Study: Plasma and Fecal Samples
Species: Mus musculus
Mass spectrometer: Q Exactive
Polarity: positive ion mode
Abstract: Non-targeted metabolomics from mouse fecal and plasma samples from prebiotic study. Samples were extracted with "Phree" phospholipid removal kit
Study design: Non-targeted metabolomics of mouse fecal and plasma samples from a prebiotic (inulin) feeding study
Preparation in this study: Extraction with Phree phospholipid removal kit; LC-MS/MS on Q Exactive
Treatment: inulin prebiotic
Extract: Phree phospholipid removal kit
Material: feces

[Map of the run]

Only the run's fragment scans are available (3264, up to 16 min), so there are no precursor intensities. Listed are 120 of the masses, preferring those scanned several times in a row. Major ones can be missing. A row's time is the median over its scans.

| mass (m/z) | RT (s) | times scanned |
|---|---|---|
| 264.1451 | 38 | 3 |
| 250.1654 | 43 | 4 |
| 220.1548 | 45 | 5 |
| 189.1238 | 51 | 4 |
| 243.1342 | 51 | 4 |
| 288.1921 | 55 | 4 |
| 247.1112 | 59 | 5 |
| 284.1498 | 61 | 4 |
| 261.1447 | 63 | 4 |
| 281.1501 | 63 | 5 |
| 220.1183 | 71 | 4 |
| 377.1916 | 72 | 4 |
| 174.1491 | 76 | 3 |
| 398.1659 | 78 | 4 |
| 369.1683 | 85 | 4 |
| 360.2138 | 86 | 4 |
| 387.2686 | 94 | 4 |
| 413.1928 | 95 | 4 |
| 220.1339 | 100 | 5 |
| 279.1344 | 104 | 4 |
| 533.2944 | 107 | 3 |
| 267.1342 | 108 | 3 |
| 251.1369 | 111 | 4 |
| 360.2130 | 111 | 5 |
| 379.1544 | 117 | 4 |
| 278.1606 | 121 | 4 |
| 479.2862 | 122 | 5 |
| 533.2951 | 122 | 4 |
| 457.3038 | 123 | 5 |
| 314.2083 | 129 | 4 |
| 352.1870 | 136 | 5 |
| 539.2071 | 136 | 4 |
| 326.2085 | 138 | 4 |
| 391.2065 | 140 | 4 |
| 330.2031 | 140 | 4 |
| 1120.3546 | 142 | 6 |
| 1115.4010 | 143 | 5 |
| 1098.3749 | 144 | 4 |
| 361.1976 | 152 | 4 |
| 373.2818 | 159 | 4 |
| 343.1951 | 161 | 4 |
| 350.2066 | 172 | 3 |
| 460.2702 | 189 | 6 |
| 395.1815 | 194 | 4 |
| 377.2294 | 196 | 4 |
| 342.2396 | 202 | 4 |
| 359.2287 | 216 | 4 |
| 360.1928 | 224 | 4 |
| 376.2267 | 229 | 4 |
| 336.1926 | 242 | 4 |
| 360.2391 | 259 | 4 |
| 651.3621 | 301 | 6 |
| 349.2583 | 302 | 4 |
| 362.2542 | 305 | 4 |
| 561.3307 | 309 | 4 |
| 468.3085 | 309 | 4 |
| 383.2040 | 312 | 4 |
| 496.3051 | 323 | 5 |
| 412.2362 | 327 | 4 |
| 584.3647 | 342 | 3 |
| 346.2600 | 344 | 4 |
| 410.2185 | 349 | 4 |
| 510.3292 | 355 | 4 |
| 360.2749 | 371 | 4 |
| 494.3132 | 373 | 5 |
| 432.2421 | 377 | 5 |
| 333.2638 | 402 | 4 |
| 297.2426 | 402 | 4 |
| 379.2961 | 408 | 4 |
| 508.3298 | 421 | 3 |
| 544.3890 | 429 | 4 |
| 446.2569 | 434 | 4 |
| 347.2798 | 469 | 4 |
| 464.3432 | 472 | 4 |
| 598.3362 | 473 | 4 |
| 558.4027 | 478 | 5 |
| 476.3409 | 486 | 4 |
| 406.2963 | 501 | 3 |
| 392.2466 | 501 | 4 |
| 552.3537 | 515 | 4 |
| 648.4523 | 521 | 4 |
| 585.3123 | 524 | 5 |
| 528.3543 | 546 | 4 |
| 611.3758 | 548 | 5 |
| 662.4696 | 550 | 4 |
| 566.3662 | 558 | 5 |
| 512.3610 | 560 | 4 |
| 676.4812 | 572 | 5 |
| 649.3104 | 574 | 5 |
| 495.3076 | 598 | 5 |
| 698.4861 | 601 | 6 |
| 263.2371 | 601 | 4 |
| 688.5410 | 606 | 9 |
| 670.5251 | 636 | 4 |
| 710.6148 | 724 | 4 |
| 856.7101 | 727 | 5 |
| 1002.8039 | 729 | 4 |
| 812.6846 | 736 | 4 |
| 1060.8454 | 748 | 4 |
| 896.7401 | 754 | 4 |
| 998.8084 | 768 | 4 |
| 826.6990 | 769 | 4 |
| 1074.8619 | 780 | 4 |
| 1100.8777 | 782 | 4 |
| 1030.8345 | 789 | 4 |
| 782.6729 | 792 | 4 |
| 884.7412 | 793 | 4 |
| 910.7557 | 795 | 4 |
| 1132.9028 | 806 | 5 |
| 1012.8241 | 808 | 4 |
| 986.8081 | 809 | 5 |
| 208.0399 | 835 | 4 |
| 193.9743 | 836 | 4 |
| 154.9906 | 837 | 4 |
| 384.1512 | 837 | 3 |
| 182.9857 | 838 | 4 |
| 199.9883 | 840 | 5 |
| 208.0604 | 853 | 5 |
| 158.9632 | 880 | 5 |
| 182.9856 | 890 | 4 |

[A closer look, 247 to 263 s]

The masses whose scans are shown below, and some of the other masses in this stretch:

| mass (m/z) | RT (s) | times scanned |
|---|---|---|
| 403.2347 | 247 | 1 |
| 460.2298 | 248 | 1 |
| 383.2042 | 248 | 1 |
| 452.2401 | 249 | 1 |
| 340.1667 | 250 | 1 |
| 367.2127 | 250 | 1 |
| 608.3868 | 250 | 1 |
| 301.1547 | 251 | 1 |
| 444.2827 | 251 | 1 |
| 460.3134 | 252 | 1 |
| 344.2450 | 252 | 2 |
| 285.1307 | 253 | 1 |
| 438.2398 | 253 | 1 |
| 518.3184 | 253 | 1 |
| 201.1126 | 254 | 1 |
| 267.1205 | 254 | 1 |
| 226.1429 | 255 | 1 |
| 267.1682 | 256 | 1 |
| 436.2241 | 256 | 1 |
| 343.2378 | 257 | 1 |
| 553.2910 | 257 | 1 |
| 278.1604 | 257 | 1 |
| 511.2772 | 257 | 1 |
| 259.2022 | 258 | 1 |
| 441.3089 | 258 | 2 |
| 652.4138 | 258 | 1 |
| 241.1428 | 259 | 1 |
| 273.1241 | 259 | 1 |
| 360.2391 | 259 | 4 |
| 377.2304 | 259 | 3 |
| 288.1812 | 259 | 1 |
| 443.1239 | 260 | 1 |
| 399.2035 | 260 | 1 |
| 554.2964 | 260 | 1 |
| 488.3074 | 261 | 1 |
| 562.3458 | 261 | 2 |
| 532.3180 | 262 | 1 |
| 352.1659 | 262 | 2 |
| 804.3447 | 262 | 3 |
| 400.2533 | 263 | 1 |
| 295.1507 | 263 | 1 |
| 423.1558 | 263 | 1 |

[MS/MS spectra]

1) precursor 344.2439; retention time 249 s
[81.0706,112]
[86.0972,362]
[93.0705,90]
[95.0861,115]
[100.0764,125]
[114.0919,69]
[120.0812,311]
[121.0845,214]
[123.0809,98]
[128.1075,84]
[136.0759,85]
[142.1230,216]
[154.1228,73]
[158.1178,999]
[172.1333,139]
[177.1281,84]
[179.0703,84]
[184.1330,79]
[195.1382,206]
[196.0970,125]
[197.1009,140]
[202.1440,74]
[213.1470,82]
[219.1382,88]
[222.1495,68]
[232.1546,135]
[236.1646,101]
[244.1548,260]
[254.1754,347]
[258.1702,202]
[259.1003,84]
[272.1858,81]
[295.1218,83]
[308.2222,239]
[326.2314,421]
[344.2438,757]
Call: Tentative composition C18H34NO5+. (p = 0.80).
Assigned peaks: 344.2438 C18H34NO5+ precursor; 308.2222 C18H30NO3+ (loss of 2 H2O); 272.1858 C14H26NO4+ (loss of C4H8O); 258.1702 C13H24NO4+ (loss of C5H10O); 254.1754 C14H24NO3+ (loss of C4H10O2); 244.1548 C12H22NO4+; 232.1546 C11H22NO4+; 202.1440 C10H20NO3+; 195.1382 C12H19O2+; 184.1330 C10H18NO2+; 179.0703 C10H11O3+; 177.1281 C12H17O+; 172.1333 C9H18NO2+; 158.1178 C8H16NO2+; 154.1228 C9H16NO+; 142.1230 C8H16NO+; 136.0759 C8H10NO+; 128.1075 C7H14NO+; 123.0809 C8H11O+; 120.0812 C8H10N+; 114.0919 C6H12NO+; 100.0764 C5H10NO+; 95.0861 C7H11+; 93.0705 C7H9+; 86.0972 C5H12N+; 81.0706 C6H9+

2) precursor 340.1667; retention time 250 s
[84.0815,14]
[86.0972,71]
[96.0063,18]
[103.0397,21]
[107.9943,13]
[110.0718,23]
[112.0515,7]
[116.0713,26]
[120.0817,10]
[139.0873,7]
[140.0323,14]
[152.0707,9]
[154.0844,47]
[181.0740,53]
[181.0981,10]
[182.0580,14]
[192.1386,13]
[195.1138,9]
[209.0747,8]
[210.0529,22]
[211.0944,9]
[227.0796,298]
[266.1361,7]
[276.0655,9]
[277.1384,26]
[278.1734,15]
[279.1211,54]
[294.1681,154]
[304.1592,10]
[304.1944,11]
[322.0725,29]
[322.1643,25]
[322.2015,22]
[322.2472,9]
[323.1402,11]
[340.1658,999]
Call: Small ions: 116.0713 C5H10NO2+, 103.0397 C4H7O3+, 86.0972 C5H12N+. Formula: undetermined. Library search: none.

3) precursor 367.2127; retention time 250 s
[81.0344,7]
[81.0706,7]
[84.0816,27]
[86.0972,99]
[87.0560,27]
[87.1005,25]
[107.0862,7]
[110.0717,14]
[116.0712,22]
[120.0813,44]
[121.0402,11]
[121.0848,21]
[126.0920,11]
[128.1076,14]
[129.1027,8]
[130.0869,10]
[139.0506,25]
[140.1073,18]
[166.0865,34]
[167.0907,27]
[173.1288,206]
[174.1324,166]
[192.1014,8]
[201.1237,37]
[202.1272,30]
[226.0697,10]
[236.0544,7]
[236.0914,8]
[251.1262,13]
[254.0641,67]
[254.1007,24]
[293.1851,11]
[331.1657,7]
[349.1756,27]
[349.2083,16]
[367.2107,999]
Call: Small ions: 139.0506 C6H7N2O2+, 128.1076 C7H14NO+, 126.0920 C7H12NO+, 120.0813 C8H10N+, 116.0712 C5H10NO2+, 87.0560 C3H7N2O+, 86.0972 C5H12N+, 84.0816 C5H10N+. Formula: undetermined. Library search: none.

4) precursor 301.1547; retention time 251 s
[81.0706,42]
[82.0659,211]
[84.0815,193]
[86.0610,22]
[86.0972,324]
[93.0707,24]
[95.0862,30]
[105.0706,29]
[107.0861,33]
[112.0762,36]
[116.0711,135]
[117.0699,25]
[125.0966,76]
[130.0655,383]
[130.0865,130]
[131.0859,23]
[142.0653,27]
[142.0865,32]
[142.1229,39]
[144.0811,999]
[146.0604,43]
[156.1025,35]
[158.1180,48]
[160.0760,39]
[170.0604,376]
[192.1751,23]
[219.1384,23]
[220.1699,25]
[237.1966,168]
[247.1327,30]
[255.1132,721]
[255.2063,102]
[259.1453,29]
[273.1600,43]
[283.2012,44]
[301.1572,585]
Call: Ion formula C17H21N2O3+; adduct and structure open. (p = 0.99).
Assigned peaks: 301.1572 C17H21N2O3+ precursor; 273.1600 C16H21N2O2+ (loss of CO); 255.1132 C15H15N2O2+ (loss of C2H6O); 170.0604 C11H8NO+; 158.1180 C8H16NO2+; 146.0604 C9H8NO+; 144.0811 C10H10N+; 130.0865 C6H12NO2+; 130.0655 C9H8N+; 125.0966 C8H13O+; 116.0711 C5H10NO2+; 86.0972 C5H12N+; 84.0815 C5H10N+; 82.0659 C5H8N+; 81.0706 C6H9+

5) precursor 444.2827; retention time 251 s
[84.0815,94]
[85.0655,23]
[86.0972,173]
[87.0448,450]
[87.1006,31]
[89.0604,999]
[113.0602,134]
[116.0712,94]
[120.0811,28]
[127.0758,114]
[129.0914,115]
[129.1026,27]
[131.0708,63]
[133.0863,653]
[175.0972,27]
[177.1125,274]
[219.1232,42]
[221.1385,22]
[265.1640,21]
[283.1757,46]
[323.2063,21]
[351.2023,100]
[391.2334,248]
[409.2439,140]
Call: Small ions: 131.0708 C6H11O3+, 127.0758 C7H11O2+, 116.0712 C5H10NO2+, 113.0602 C6H9O2+, 89.0604 C4H9O2+, 87.0448 C4H7O2+, 86.0972 C5H12N+, 84.0815 C5H10N+. Tentative formulas, best first: C19H42NO10+, score 0.11. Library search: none.

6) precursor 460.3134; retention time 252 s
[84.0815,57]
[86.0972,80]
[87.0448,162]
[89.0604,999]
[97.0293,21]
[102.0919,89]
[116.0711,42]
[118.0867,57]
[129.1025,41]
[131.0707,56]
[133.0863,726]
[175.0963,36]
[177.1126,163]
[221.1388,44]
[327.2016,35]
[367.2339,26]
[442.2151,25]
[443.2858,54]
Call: Likely formula C20H42O10 ([M+NH4]+, ion C20H46NO10+). (p = 0.95).
Chance of each structure for C20H42O10 [M+NH4]+: OCCOCCOCCOCCOCCCCOCCOCCOCCOCCO, p=0.48; PEG-10EO, CCOCCOCCOCCOCCOCCOCCOCCOCCOCCO, p=0.08; something else, p=0.44
Assigned peaks: 443.2858 C20H43O10+ (loss of NH3); 221.1388 C10H21O5+; 177.1126 C8H17O4+; 133.0863 C6H13O3+; 131.0707 C6H11O3+; 89.0604 C4H9O2+; 87.0448 C4H7O2+

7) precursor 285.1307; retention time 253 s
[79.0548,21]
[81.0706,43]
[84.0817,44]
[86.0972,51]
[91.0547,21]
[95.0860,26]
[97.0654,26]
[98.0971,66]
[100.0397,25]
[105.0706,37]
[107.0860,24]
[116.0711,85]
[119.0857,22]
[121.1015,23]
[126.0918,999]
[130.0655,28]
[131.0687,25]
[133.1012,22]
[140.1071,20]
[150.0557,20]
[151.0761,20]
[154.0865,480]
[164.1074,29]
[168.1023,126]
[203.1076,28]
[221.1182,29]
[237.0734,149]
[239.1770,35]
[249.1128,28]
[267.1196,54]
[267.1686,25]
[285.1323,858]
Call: Tentative composition C12H22NaO6+. A better scan would help confirm this.

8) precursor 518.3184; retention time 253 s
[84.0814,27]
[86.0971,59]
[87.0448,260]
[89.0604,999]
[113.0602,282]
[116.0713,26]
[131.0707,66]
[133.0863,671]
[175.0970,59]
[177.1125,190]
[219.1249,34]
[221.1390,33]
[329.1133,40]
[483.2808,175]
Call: Likely formula C22H44O12 ([M+NH4]+, ion C22H48NO12+). (p = 0.86).
Chance of each structure for C22H44O12 [M+NH4]+: COC(=O)CCOCCOCCOCCOCCOCCOCCOCCOCCOCCO, p=0.18; O=CCOCCOCCOCCOCCOCCOCCOCCOCCOCCOCCO (in silico), p=0.04; something else, p=0.78
Assigned peaks: 483.2808 C22H43O11+ (loss of H2O + NH3); 177.1125 C8H17O4+; 175.0970 C8H15O4+; 133.0863 C6H13O3+; 131.0707 C6H11O3+; 113.0602 C6H9O2+; 89.0604 C4H9O2+; 87.0448 C4H7O2+

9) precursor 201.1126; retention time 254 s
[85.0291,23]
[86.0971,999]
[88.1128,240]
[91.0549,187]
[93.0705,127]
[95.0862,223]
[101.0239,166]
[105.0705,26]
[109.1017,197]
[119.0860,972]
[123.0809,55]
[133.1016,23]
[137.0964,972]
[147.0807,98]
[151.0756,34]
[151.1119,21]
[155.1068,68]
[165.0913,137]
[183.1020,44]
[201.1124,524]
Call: Neutral losses: 2 H2O to 165.0913, CH2O2 + H2O to 137.0964. Small ions: 109.1017 C8H13+, 101.0239 C4H5O3+, 95.0862 C7H11+, 93.0705 C7H9+. Formula: undetermined. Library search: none.

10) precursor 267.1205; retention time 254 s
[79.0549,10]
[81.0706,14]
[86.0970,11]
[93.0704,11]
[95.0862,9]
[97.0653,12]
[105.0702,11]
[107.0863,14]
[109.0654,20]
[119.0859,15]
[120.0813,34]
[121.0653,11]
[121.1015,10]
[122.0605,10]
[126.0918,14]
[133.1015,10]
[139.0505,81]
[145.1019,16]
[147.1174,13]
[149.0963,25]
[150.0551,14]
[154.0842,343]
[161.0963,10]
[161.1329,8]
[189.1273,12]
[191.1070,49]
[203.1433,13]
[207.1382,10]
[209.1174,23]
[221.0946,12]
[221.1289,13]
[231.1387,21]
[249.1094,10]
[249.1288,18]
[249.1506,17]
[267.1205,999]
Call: Tentative composition C12H20NaO5+. The call may need more than this one scan.

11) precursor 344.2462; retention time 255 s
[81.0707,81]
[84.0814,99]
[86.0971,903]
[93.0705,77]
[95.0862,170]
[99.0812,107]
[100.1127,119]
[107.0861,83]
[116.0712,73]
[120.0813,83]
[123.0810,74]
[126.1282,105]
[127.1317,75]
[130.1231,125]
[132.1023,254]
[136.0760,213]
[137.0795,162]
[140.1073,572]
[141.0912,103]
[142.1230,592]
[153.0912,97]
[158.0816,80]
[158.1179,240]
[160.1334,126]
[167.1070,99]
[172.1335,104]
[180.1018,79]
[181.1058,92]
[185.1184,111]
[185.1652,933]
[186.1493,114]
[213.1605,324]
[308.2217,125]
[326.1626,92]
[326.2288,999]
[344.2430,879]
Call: Small ions: 130.1231 C7H16NO+, 126.1282 C8H16N+, 123.0810 C8H11O+, 120.0813 C8H10N+, 116.0712 C5H10NO2+, 107.0861 C8H11+, 100.1127 C6H14N+, 99.0812 C6H11O+, 95.0862 C7H11+, 93.0705 C7H9+, 86.0971 C5H12N+, 84.0814 C5H10N+, 81.0707 C6H9+. Formula: undetermined. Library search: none.

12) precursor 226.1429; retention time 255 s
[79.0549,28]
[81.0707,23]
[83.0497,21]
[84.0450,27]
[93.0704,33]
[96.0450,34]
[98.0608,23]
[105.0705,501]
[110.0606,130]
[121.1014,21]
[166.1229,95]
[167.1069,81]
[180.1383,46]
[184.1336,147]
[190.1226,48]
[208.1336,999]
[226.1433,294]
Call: Likely formula C12H19NO3 ([M+H]+, ion C12H20NO3+). (p = 0.82).
Assigned peaks: 226.1433 C12H20NO3+ precursor; 208.1336 C12H18NO2+ (loss of H2O); 190.1226 C12H16NO+ (loss of 2 H2O); 184.1336 C10H18NO2+ (loss of C2H2O); 180.1383 C11H18NO+ (loss of CH2O2); 167.1069 C10H15O2+ (loss of C2H5NO); 166.1229 C10H16NO+ (loss of C2H4O2); 110.0606 C6H8NO+; 105.0705 C8H9+

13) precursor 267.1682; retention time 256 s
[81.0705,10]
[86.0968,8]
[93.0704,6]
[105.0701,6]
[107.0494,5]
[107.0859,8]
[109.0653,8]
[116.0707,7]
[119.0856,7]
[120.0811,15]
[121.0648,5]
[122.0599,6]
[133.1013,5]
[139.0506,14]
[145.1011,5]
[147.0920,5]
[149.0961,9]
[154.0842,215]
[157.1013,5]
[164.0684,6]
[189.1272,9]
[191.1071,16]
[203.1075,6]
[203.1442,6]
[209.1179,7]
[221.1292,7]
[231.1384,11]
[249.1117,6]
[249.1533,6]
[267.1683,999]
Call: Tentatively Leucylleucine, CC(C)CC(N)C(=O)NC(CC(C)C)C(=O)O or a related isomer (C12H24N2O3, [M+Na]+). (p = 0.59).
Chance of each structure for C12H24N2O3 [M+Na]+: Leucylleucine, CC(C)CC(N)C(=O)NC(CC(C)C)C(=O)O, p=0.25; H-Ile-Leu-OH, CCC(C)C(N)C(=O)NC(CC(C)C)C(=O)O, p=0.13; Isoleucylisoleucine, CCC(C)C(N)C(=O)NC(C(=O)O)C(C)CC, p=0.07; H-Leu-Ile-OH, CCC(C)C(NC(=O)C(N)CC(C)C)C(=O)O, p=0.03; something else, p=0.52
Assigned peaks: 267.1683 C12H24N2NaO3+ precursor; 154.0842 C6H13NNaO2+; 120.0811 C8H10N+; 81.0705 C6H9+

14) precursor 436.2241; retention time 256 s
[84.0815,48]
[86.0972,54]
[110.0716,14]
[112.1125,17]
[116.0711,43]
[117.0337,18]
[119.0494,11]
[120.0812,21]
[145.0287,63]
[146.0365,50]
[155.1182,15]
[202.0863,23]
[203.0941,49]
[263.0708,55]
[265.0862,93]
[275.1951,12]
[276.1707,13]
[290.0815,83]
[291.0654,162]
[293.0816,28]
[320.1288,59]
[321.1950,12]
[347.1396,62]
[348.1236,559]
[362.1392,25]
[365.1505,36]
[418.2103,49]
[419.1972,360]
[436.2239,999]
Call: Likely formula C25H29N3O4 ([M+H]+, ion C25H30N3O4+). (p = 0.95).
Chance of each structure for C25H29N3O4 [M+H]+: Cadabicine, O=C1C=Cc2ccc(O)c(c2)Oc2ccc(cc2)C=CC(=O)NCCCNCCCCN1, p=0.28; O=C1C=Cc2ccc(cc2)Oc2cc(ccc2O)C=CC(=O)NCCCNCCCCN1 (in silico), p=0.08; something else, p=0.64
Assigned peaks: 436.2239 C25H30N3O4+ precursor; 419.1972 C25H27N2O4+ (loss of NH3); 365.1505 C21H21N2O4+ (loss of C4H9N); 362.1392 C22H20NO4+ (loss of C3H10N2); 348.1236 C21H18NO4+ (loss of C4H12N2); 347.1396 C21H19N2O3+ (loss of C4H11NO); 320.1288 C20H18NO3+; 293.0816 C18H13O4+; 291.0654 C18H11O4+; 290.0815 C18H12NO3+; 265.0862 C17H13O3+; 263.0708 C17H11O3+; 202.0863 C12H12NO2+; 145.0287 C9H5O2+; 116.0711 C5H10NO2+; 86.0972 C5H12N+; 84.0815 C5H10N+

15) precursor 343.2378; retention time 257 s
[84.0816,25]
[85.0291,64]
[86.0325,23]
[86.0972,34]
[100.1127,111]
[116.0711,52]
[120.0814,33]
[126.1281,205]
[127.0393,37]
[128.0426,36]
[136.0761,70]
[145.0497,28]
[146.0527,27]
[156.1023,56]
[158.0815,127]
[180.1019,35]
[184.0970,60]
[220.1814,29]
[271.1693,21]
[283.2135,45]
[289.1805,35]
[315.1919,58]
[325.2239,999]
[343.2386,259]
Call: Small ions: 126.1281 C8H16N+, 116.0711 C5H10NO2+, 100.1127 C6H14N+, 85.0291 C4H5O2+. Formula: undetermined. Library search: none.

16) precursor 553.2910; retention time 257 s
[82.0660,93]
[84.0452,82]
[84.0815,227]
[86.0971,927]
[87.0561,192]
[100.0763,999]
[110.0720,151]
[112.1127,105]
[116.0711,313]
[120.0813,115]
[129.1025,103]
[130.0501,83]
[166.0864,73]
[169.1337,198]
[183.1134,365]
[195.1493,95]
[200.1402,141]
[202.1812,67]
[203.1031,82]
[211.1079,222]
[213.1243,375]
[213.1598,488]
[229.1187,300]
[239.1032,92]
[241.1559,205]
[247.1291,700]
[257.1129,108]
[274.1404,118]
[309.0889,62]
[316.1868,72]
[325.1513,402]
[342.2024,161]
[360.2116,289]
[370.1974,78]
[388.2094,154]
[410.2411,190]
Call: Small ions: 130.0501 C5H8NO3+, 120.0813 C8H10N+, 116.0711 C5H10NO2+, 112.1127 C7H14N+, 100.0763 C5H10NO+, 87.0561 C3H7N2O+, 86.0971 C5H12N+, 84.0815 C5H10N+, 84.0452 C4H6NO+, 82.0660 C5H8N+. Formula: undetermined. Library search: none.

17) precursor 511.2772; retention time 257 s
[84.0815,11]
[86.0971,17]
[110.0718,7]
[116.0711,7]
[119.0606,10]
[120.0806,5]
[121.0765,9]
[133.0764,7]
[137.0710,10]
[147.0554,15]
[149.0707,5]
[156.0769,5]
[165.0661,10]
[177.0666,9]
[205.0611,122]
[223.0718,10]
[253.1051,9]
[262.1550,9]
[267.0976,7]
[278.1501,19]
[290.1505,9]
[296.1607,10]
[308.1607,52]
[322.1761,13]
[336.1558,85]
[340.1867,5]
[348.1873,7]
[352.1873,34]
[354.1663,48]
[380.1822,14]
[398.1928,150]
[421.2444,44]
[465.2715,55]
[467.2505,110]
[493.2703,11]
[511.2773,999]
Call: Neutral losses: CH2O2 to 465.2715. Small ions: 121.0765 C7H9N2+, 119.0606 C7H7N2+, 86.0971 C5H12N+, 84.0815 C5H10N+. Tentative formulas, best first: C24H39N4O8+, score 0.36. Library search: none.

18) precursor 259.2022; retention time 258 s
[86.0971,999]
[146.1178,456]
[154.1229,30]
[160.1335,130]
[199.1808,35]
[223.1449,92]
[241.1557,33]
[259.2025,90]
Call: Tentatively Leu-leu-ome, COC(=O)C(CC(C)C)NC(=O)C(N)CC(C)C or a related isomer (C13H26N2O3, [M+H]+). (p = 0.52).
Assigned peaks: 259.2025 C13H27N2O3+ precursor; 160.1335 C8H18NO2+ (loss of C5H9NO); 146.1178 C7H16NO2+; 86.0971 C5H12N+

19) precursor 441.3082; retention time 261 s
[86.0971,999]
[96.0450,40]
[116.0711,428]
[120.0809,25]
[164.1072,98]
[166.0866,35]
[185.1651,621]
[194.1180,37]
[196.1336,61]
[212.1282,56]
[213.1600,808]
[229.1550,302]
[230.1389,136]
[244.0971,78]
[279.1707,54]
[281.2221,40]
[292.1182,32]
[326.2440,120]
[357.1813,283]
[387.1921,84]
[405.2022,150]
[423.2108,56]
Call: Likely formula C22H40N4O5 ([M+H]+, ion C22H41N4O5+). (p = 0.94).
Assigned peaks: 326.2440 C17H32N3O3+; 279.1707 C15H23N2O3+; 230.1389 C11H20NO4+; 229.1550 C11H21N2O3+; 213.1600 C11H21N2O2+; 212.1282 C11H18NO3+; 196.1336 C11H18NO2+; 185.1651 C10H21N2O+; 164.1072 C10H14NO+; 116.0711 C5H10NO2+; 96.0450 C5H6NO+; 86.0971 C5H12N+

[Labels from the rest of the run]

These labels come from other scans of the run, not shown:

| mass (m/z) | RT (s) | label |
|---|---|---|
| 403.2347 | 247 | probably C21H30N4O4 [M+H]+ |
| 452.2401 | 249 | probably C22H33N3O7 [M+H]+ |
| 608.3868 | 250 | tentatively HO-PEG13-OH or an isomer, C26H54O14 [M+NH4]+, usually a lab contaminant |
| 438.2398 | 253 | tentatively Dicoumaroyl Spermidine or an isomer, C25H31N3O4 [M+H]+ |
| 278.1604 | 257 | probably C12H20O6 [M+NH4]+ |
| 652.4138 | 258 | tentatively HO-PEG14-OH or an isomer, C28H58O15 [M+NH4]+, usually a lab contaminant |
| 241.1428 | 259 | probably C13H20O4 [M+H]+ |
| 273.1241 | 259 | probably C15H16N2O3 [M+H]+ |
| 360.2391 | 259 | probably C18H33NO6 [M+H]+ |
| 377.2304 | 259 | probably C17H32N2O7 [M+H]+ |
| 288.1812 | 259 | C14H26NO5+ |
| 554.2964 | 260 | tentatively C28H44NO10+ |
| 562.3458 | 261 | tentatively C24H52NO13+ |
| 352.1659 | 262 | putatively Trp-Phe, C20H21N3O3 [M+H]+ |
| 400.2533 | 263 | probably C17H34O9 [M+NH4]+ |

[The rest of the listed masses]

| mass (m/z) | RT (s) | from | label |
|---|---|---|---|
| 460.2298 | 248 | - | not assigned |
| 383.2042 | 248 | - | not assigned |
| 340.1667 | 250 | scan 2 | not assigned |
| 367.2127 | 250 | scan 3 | not assigned |
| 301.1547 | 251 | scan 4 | C17H21N2O3+ |
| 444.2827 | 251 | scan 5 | not assigned |
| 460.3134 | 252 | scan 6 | probably C20H42O10 [M+NH4]+ |
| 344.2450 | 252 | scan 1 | tentatively C18H34NO5+ |
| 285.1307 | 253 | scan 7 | tentatively C12H22NaO6+ |
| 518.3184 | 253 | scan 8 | probably C22H44O12 [M+NH4]+ |
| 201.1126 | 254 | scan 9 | not assigned |
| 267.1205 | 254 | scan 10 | tentatively C12H20NaO5+ |
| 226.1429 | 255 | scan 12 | probably C12H19NO3 [M+H]+ |
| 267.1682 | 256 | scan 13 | tentatively Leucylleucine or an isomer, C12H24N2O3 [M+Na]+ |
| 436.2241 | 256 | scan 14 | probably C25H29N3O4 [M+H]+ |
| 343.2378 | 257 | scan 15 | not assigned |
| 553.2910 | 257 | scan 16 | not assigned |
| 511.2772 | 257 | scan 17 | not assigned |
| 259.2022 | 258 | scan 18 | tentatively Leu-leu-ome or an isomer, C13H26N2O3 [M+H]+ |
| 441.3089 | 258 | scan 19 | probably C22H40N4O5 [M+H]+ |
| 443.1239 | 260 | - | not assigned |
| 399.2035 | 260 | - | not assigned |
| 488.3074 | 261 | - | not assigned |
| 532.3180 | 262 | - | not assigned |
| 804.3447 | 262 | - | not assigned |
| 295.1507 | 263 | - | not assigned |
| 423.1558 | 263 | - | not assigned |